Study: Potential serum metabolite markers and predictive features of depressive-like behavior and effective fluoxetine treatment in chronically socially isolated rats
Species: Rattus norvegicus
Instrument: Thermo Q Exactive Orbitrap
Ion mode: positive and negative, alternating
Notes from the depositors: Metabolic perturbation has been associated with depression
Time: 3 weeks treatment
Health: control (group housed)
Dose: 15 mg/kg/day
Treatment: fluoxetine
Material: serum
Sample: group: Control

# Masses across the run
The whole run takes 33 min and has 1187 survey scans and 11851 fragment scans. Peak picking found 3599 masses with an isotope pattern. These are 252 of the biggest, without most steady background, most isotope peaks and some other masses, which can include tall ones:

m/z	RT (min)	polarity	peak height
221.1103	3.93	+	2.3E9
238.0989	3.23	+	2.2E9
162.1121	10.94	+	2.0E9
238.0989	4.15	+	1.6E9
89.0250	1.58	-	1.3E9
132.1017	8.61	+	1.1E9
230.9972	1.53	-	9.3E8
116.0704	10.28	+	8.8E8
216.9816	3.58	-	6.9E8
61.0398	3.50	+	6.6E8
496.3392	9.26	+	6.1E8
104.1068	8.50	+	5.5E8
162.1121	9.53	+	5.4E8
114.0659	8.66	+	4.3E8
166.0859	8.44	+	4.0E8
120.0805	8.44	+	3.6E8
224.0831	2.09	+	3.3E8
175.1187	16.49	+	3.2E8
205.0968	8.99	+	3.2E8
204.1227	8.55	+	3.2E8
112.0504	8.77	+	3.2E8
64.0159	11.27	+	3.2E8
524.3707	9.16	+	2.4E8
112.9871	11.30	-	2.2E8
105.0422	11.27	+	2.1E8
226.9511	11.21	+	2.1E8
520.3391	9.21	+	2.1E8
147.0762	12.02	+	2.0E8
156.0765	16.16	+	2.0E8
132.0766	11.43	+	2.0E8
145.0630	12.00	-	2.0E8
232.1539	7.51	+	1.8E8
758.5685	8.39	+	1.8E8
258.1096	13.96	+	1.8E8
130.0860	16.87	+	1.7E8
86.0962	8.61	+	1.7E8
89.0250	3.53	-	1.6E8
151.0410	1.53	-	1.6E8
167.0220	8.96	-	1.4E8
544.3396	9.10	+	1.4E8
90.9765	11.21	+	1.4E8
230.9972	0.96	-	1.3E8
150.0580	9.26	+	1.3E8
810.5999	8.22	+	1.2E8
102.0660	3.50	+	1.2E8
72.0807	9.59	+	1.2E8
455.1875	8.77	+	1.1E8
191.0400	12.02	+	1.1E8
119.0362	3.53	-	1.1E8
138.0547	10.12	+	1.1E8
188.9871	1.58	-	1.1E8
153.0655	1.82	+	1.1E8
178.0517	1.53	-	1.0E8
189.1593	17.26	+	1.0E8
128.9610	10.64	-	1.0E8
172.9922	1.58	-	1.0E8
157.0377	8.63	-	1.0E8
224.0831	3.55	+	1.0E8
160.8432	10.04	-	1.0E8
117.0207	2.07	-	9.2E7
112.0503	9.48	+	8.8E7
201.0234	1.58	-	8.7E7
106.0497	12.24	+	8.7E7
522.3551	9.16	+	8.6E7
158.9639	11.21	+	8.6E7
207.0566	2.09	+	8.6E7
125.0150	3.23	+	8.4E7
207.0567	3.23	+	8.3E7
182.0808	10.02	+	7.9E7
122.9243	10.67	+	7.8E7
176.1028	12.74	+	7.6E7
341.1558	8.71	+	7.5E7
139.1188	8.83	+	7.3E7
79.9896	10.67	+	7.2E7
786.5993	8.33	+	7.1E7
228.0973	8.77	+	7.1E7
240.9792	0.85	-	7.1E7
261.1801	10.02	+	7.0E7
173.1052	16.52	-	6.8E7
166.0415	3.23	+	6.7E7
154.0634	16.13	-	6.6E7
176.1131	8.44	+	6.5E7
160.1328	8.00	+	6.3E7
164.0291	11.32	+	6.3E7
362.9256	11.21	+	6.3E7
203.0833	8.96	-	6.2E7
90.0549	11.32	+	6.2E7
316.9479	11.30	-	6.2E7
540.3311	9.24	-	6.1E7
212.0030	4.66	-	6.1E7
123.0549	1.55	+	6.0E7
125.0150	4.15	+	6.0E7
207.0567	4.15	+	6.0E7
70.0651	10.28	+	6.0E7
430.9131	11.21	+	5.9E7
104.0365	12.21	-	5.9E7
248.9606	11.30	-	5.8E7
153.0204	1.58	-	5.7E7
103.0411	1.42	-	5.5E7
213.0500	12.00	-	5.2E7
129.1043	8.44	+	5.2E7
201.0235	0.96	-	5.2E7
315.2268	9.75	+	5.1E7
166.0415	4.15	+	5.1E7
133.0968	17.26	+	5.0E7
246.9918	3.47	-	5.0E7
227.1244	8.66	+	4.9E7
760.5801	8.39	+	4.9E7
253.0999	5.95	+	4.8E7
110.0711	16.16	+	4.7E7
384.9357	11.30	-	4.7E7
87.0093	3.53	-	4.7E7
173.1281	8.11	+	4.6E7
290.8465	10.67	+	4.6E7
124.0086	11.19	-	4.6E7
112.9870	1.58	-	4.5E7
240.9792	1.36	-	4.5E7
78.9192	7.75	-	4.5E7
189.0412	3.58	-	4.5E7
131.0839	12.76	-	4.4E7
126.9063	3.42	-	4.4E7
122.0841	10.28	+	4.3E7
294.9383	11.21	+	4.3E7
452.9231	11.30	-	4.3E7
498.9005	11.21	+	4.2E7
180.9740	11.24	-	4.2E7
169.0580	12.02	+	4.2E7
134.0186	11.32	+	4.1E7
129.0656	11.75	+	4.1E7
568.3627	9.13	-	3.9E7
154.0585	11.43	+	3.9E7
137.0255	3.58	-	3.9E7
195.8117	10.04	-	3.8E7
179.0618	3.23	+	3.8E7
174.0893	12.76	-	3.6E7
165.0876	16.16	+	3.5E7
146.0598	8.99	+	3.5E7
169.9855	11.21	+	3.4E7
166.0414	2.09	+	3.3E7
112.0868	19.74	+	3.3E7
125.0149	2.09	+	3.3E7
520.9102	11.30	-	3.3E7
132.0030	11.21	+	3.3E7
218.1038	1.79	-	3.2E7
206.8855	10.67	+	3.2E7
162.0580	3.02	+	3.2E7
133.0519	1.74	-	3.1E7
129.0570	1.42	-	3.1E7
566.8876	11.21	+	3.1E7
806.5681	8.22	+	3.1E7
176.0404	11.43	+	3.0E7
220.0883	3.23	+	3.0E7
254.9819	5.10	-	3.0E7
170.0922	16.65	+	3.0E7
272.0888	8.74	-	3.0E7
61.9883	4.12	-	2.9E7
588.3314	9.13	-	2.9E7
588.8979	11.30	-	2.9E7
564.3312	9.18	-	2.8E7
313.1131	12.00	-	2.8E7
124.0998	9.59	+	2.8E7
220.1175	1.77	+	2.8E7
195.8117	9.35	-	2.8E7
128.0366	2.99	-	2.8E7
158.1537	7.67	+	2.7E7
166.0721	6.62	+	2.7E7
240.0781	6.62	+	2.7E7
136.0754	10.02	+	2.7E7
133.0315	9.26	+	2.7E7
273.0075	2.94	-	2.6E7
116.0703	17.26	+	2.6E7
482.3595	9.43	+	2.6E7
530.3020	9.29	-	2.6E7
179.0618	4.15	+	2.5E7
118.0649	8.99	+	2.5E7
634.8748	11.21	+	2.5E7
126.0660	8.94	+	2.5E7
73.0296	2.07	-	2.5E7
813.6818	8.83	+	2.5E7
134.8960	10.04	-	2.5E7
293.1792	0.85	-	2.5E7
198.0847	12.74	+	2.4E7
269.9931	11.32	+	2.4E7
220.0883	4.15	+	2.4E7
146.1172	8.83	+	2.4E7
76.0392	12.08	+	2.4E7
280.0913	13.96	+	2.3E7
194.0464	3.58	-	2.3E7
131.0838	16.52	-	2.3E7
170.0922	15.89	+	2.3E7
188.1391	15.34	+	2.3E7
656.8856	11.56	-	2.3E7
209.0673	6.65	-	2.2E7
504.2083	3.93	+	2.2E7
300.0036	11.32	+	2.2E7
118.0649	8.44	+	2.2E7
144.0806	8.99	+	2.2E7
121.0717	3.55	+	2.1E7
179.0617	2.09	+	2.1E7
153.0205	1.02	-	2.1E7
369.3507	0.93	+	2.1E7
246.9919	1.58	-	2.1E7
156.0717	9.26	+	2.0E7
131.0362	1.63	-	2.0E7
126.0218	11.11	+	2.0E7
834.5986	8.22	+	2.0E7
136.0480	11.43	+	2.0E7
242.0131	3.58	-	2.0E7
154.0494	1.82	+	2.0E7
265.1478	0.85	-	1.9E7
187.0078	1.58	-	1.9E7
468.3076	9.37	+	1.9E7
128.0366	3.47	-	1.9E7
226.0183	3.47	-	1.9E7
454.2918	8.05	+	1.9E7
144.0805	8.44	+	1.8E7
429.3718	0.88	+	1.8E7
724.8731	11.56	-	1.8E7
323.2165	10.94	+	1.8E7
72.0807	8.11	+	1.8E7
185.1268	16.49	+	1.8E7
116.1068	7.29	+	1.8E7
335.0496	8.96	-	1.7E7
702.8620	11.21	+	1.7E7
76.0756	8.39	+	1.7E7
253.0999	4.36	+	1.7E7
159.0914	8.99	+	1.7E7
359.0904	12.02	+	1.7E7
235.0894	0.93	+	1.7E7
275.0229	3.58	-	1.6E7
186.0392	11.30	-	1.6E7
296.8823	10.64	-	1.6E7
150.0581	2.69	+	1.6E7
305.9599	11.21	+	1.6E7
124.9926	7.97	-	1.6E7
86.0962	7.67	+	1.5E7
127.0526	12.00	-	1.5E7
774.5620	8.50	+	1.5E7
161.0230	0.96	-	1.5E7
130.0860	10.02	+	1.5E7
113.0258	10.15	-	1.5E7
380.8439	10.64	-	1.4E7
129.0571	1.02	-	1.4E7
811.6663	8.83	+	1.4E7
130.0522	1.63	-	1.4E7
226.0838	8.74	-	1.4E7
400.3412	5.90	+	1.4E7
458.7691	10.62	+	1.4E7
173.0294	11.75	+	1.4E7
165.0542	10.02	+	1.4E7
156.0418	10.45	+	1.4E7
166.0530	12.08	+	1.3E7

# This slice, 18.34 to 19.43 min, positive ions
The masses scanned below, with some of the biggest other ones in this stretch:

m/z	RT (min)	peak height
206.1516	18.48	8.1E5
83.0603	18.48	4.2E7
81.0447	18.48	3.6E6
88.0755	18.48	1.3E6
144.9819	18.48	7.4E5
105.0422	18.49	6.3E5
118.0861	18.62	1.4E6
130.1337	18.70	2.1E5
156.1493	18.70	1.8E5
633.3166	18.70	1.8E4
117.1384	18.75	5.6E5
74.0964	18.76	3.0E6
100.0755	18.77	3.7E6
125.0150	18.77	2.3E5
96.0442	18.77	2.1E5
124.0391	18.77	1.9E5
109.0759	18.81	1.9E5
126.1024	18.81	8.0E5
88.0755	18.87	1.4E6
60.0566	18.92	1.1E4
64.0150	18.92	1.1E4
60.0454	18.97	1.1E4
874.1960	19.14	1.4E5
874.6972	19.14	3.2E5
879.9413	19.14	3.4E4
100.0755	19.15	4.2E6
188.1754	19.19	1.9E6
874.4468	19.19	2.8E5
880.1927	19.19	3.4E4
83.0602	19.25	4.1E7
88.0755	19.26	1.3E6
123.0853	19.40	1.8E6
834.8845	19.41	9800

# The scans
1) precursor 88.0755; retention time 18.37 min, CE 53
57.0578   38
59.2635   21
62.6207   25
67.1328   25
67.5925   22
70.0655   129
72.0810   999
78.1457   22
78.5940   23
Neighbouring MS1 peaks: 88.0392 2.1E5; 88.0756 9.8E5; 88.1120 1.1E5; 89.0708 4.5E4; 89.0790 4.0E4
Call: Ion C4H10NO+, likely [M+H]+ of C4H9NO; structure open.

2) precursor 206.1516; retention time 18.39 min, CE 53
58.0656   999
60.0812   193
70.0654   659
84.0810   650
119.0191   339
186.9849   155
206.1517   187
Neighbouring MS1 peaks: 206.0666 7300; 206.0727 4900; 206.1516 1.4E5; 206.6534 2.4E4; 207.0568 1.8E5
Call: Not annotated.

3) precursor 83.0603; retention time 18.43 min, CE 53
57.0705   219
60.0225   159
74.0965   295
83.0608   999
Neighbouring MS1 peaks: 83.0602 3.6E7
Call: Tentative composition C4H7N2+.

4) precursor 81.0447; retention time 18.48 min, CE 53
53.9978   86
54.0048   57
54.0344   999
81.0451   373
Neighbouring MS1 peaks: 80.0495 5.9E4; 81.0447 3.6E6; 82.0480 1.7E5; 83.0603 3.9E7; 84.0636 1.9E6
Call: Ion C4H5N2+, likely [M+H]+ of C4H4N2; structure open. Confidence 0.86.
Possible structures (probability):
Pyrimidine, c1cncnc1 as [M+H]+, p=11%
Pyridazine, c1ccnnc1 as [M+H]+, p=8%
Pyrazine, c1cnccn1 as [M+H]+, p=5%
1H-imidazol-5-ylmethanol, OCc1cnc[nH]1 as [M+H-H2O]+, p=5%
something else, p=71%
Peak formulas, by exact mass:
81.0451 precursor
54.0344 C3H4N+ (loss of HCN)

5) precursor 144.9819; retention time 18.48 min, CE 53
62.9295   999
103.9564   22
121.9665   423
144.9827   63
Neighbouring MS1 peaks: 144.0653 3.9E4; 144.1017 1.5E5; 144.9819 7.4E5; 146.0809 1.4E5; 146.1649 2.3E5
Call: Likely inorganic or metal-containing ion. Confidence 0.80.

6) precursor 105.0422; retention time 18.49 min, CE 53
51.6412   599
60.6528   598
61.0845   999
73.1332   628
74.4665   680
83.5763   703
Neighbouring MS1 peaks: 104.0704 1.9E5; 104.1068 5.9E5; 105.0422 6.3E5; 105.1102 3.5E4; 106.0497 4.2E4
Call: Tentative composition C4H6N2Na+. Another ion of the same compound would help confirm this. Much of the strong signal is not assigned to this ion.

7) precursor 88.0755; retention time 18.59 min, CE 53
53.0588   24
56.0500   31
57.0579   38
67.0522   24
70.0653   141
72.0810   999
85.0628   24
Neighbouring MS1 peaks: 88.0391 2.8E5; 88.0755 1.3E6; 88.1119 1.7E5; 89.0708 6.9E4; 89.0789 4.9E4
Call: Ion C4H10NO+, likely [M+H]+ of C4H9NO; structure open.

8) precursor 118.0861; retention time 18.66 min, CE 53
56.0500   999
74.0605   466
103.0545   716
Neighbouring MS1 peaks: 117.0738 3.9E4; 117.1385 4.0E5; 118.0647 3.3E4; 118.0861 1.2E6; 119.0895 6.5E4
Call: The ion is C5H12NO2+. Confidence 0.99.
Peak formulas, by exact mass:
74.0605 C3H8NO+ (loss of C2H4O)
56.0500 C3H6N+ (loss of C2H6O2)

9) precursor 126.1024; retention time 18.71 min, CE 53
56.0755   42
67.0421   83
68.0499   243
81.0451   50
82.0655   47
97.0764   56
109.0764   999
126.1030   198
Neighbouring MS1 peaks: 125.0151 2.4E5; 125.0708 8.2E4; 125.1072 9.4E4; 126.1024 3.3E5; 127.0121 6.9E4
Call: Ion C6H12N3+, likely [M+H]+ of C6H11N3; structure open. Confidence 1.00. Likely class: Organonitrogen compounds.
Peak formulas, by exact mass:
126.1030 precursor
109.0764 C6H9N2+ (loss of NH3)
97.0764 C5H9N2+ (loss of CH3N)
82.0655 C5H8N+ (loss of CH4N2)
81.0451 C4H5N2+ (loss of C2H7N)
68.0499 C4H6N+ (loss of C2H6N2)

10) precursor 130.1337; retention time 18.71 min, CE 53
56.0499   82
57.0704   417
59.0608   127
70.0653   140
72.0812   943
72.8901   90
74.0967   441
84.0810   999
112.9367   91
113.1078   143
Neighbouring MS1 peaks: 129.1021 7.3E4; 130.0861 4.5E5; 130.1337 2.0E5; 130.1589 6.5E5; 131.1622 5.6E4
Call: Ion C6H16N3+, likely [M+H]+ of C6H15N3; structure open. Confidence 0.98. Likely class: Organonitrogen compounds.
Possible structures for C6H15N3 [M+H]+ (probability):
N=CCNCCCCN (in silico), p=20%
something else, p=80%
Peak formulas, by exact mass:
113.1078 C6H13N2+ (loss of NH3)
84.0810 C5H10N+ (loss of CH6N2)
74.0967 C4H12N+ (loss of C2H4N2)
72.0812 C4H10N+ (loss of C2H6N2)
70.0653 C4H8N+ (loss of C2H8N2)
59.0608 C2H7N2+ (loss of C4H9N)
57.0704 C4H9+ (loss of C2H7N3)
56.0499 C3H6N+ (loss of C3H10N2)

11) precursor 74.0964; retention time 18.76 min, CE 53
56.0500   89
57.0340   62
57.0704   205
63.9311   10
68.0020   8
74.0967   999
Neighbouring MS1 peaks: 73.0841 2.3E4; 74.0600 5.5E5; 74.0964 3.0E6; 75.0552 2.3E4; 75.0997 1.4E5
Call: The ion is C4H12N+. Confidence 1.00. Likely class: Organonitrogen compounds.
Peak formulas, by exact mass:
74.0967 precursor
57.0704 C4H9+ (loss of NH3)

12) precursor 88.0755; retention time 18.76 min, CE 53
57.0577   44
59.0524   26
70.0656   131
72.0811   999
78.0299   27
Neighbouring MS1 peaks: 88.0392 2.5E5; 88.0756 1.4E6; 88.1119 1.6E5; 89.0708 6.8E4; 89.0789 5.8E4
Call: Ion C4H10NO+, likely [M+H]+ of C4H9NO; structure open.

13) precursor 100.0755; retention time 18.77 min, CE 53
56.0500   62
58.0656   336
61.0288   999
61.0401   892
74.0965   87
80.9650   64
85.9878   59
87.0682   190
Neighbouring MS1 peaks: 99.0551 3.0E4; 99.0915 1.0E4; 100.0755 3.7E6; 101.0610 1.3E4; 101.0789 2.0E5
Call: The ion is C5H10NO+. A better scan would help confirm this. Much of the strong signal is not assigned to this ion.

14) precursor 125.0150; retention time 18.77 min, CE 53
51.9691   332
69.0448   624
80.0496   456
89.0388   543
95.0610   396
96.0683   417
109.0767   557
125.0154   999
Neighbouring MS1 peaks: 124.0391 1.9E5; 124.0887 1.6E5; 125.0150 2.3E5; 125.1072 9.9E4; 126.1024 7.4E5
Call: The ion is C7H6Cl+. A better scan would help confirm this.

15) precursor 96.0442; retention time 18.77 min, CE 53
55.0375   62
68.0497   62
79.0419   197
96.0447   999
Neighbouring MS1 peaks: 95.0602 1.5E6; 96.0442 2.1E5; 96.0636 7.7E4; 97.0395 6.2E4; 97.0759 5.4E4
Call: The ion is C5H6NO+. Possibly formed in the source. Confidence 1.00.
Peak formulas, by exact mass:
96.0447 precursor
79.0419 C5H5N+•
68.0497 C4H6N+ (loss of CO)

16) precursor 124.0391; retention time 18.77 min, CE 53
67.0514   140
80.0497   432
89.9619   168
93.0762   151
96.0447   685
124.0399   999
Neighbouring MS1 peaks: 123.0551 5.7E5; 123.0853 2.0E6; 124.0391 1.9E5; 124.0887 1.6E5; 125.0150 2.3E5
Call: Tentatively nicotinic acid, O=C(O)c1cccnc1 (C6H5NO2, [M+H]+). Confidence 0.63. Likely class: Pyridines and derivatives. The spectrum may be mixed.
Possible structures for C6H5NO2 [M+H]+ (probability):
nicotinic acid, O=C(O)c1cccnc1, p=63%
Isonicotinic acid, O=C(O)c1ccncc1, p=13%
something else, p=24%
Peak formulas, by exact mass:
124.0399 precursor
96.0447 C5H6NO+ (loss of CO)
80.0497 C5H6N+ (loss of CO2)

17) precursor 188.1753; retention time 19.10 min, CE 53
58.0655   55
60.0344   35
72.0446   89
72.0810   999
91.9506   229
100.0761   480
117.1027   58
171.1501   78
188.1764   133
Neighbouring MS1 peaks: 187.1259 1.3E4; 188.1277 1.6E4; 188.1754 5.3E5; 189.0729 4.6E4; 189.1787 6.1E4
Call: Formula C9H21N3O, ion [M+H]+. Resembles N1-Acetylspermidine (C(N)CCCNCCCNC(C)=O) but not peak for peak; possibly an isomer.
Peak formulas, by exact mass:
188.1764 precursor
171.1501 C9H19N2O+ (loss of NH3)
117.1027 C5H13N2O+ (loss of C4H9N)
100.0761 C5H10NO+ (loss of C4H12N2)
72.0810 C4H10N+
72.0446 C3H6NO+
58.0655 C3H8N+

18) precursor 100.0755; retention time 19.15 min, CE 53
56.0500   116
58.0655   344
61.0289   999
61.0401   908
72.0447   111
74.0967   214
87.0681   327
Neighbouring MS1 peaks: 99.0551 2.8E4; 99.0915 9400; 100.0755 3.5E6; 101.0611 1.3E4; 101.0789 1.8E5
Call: The ion is C5H10NO+. Possibly formed in the source. Much of the strong signal is not assigned to this ion.

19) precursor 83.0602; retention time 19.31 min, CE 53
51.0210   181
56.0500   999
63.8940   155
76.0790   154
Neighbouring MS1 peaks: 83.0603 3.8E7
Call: Ion C4H7N2+, likely [M+H]+ of C4H6N2; structure open. Confidence 0.77.
Possible structures for C4H6N2 [M+H]+ (probability):
Fomepizole, Cc1cn[nH]c1, p=41%
1-Methylimidazole, Cn1ccnc1, p=12%
4-methylimidazole, Cc1cnc[nH]1, p=8%
something else, p=39%
Peak formulas, by exact mass:
56.0500 C3H6N+ (loss of HCN)

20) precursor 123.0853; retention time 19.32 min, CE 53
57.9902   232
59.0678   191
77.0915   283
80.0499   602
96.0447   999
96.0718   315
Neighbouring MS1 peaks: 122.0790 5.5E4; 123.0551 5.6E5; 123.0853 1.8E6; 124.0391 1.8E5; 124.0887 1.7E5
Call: Unknown.

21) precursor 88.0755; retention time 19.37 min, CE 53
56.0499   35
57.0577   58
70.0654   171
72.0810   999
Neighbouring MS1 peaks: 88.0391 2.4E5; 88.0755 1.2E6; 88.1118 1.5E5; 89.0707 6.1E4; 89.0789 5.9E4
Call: Ion C4H10NO+, likely [M+H]+ of C4H9NO; structure open.

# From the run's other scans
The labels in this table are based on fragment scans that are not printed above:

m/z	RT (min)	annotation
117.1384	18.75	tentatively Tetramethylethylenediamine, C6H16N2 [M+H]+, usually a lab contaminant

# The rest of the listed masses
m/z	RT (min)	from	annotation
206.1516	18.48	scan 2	unknown
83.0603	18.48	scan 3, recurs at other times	tentatively C4H7N2+ (perhaps background, or a peak's tail)
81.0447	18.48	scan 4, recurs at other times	probably C4H4N2 [M+H]+ (perhaps background, or a peak's tail)
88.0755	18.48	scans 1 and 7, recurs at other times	probably C4H9NO [M+H]+ (perhaps background, or a peak's tail)
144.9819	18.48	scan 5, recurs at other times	probably an inorganic or metal-containing ion (perhaps background, or a peak's tail)
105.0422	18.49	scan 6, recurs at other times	tentatively C4H6N2Na+ (the spectrum may be mixed) (perhaps background, or a peak's tail)
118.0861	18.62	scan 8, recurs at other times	C5H12NO2+ (perhaps background, or a peak's tail)
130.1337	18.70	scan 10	probably C6H15N3 [M+H]+
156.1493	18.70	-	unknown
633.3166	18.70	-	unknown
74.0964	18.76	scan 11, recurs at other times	C4H12N+ (perhaps background, or a peak's tail)
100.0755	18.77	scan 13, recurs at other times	probably C5H10NO+ (the spectrum may be mixed) (perhaps background, or a peak's tail)
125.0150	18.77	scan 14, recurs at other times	probably C7H6Cl+ (perhaps background, or a peak's tail)
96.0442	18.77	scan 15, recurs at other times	C5H6NO+ (perhaps background, or a peak's tail)
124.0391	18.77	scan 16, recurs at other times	tentatively nicotinic acid, C6H5NO2 [M+H]+ (the spectrum may be mixed) (perhaps background, or a peak's tail)
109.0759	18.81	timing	probably [M+H-NH3]+ of the molecule that gives 126.1024 (C6H11N3)
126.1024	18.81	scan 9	probably C6H11N3 [M+H]+
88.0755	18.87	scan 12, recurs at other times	probably C4H9NO [M+H]+ (perhaps background, or a peak's tail)
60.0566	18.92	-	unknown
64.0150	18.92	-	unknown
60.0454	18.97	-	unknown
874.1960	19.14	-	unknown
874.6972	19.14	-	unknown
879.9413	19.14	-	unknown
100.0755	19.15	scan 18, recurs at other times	probably C5H10NO+ (the spectrum may be mixed) (perhaps background, or a peak's tail)
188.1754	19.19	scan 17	tentatively N1-Acetylspermidine or an isomer, C9H21N3O [M+H]+
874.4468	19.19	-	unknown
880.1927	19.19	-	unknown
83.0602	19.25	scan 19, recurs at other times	probably C4H6N2 [M+H]+ (perhaps background, or a peak's tail)
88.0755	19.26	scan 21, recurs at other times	probably C4H9NO [M+H]+ (perhaps background, or a peak's tail)
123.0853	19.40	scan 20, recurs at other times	unknown (perhaps background, or a peak's tail)
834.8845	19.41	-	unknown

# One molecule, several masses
- At 18.81 min, 2 masses probably come from one molecule, C6H11N3: 126.1024 [M+H]+ and 109.0759 [M+H-NH3]+.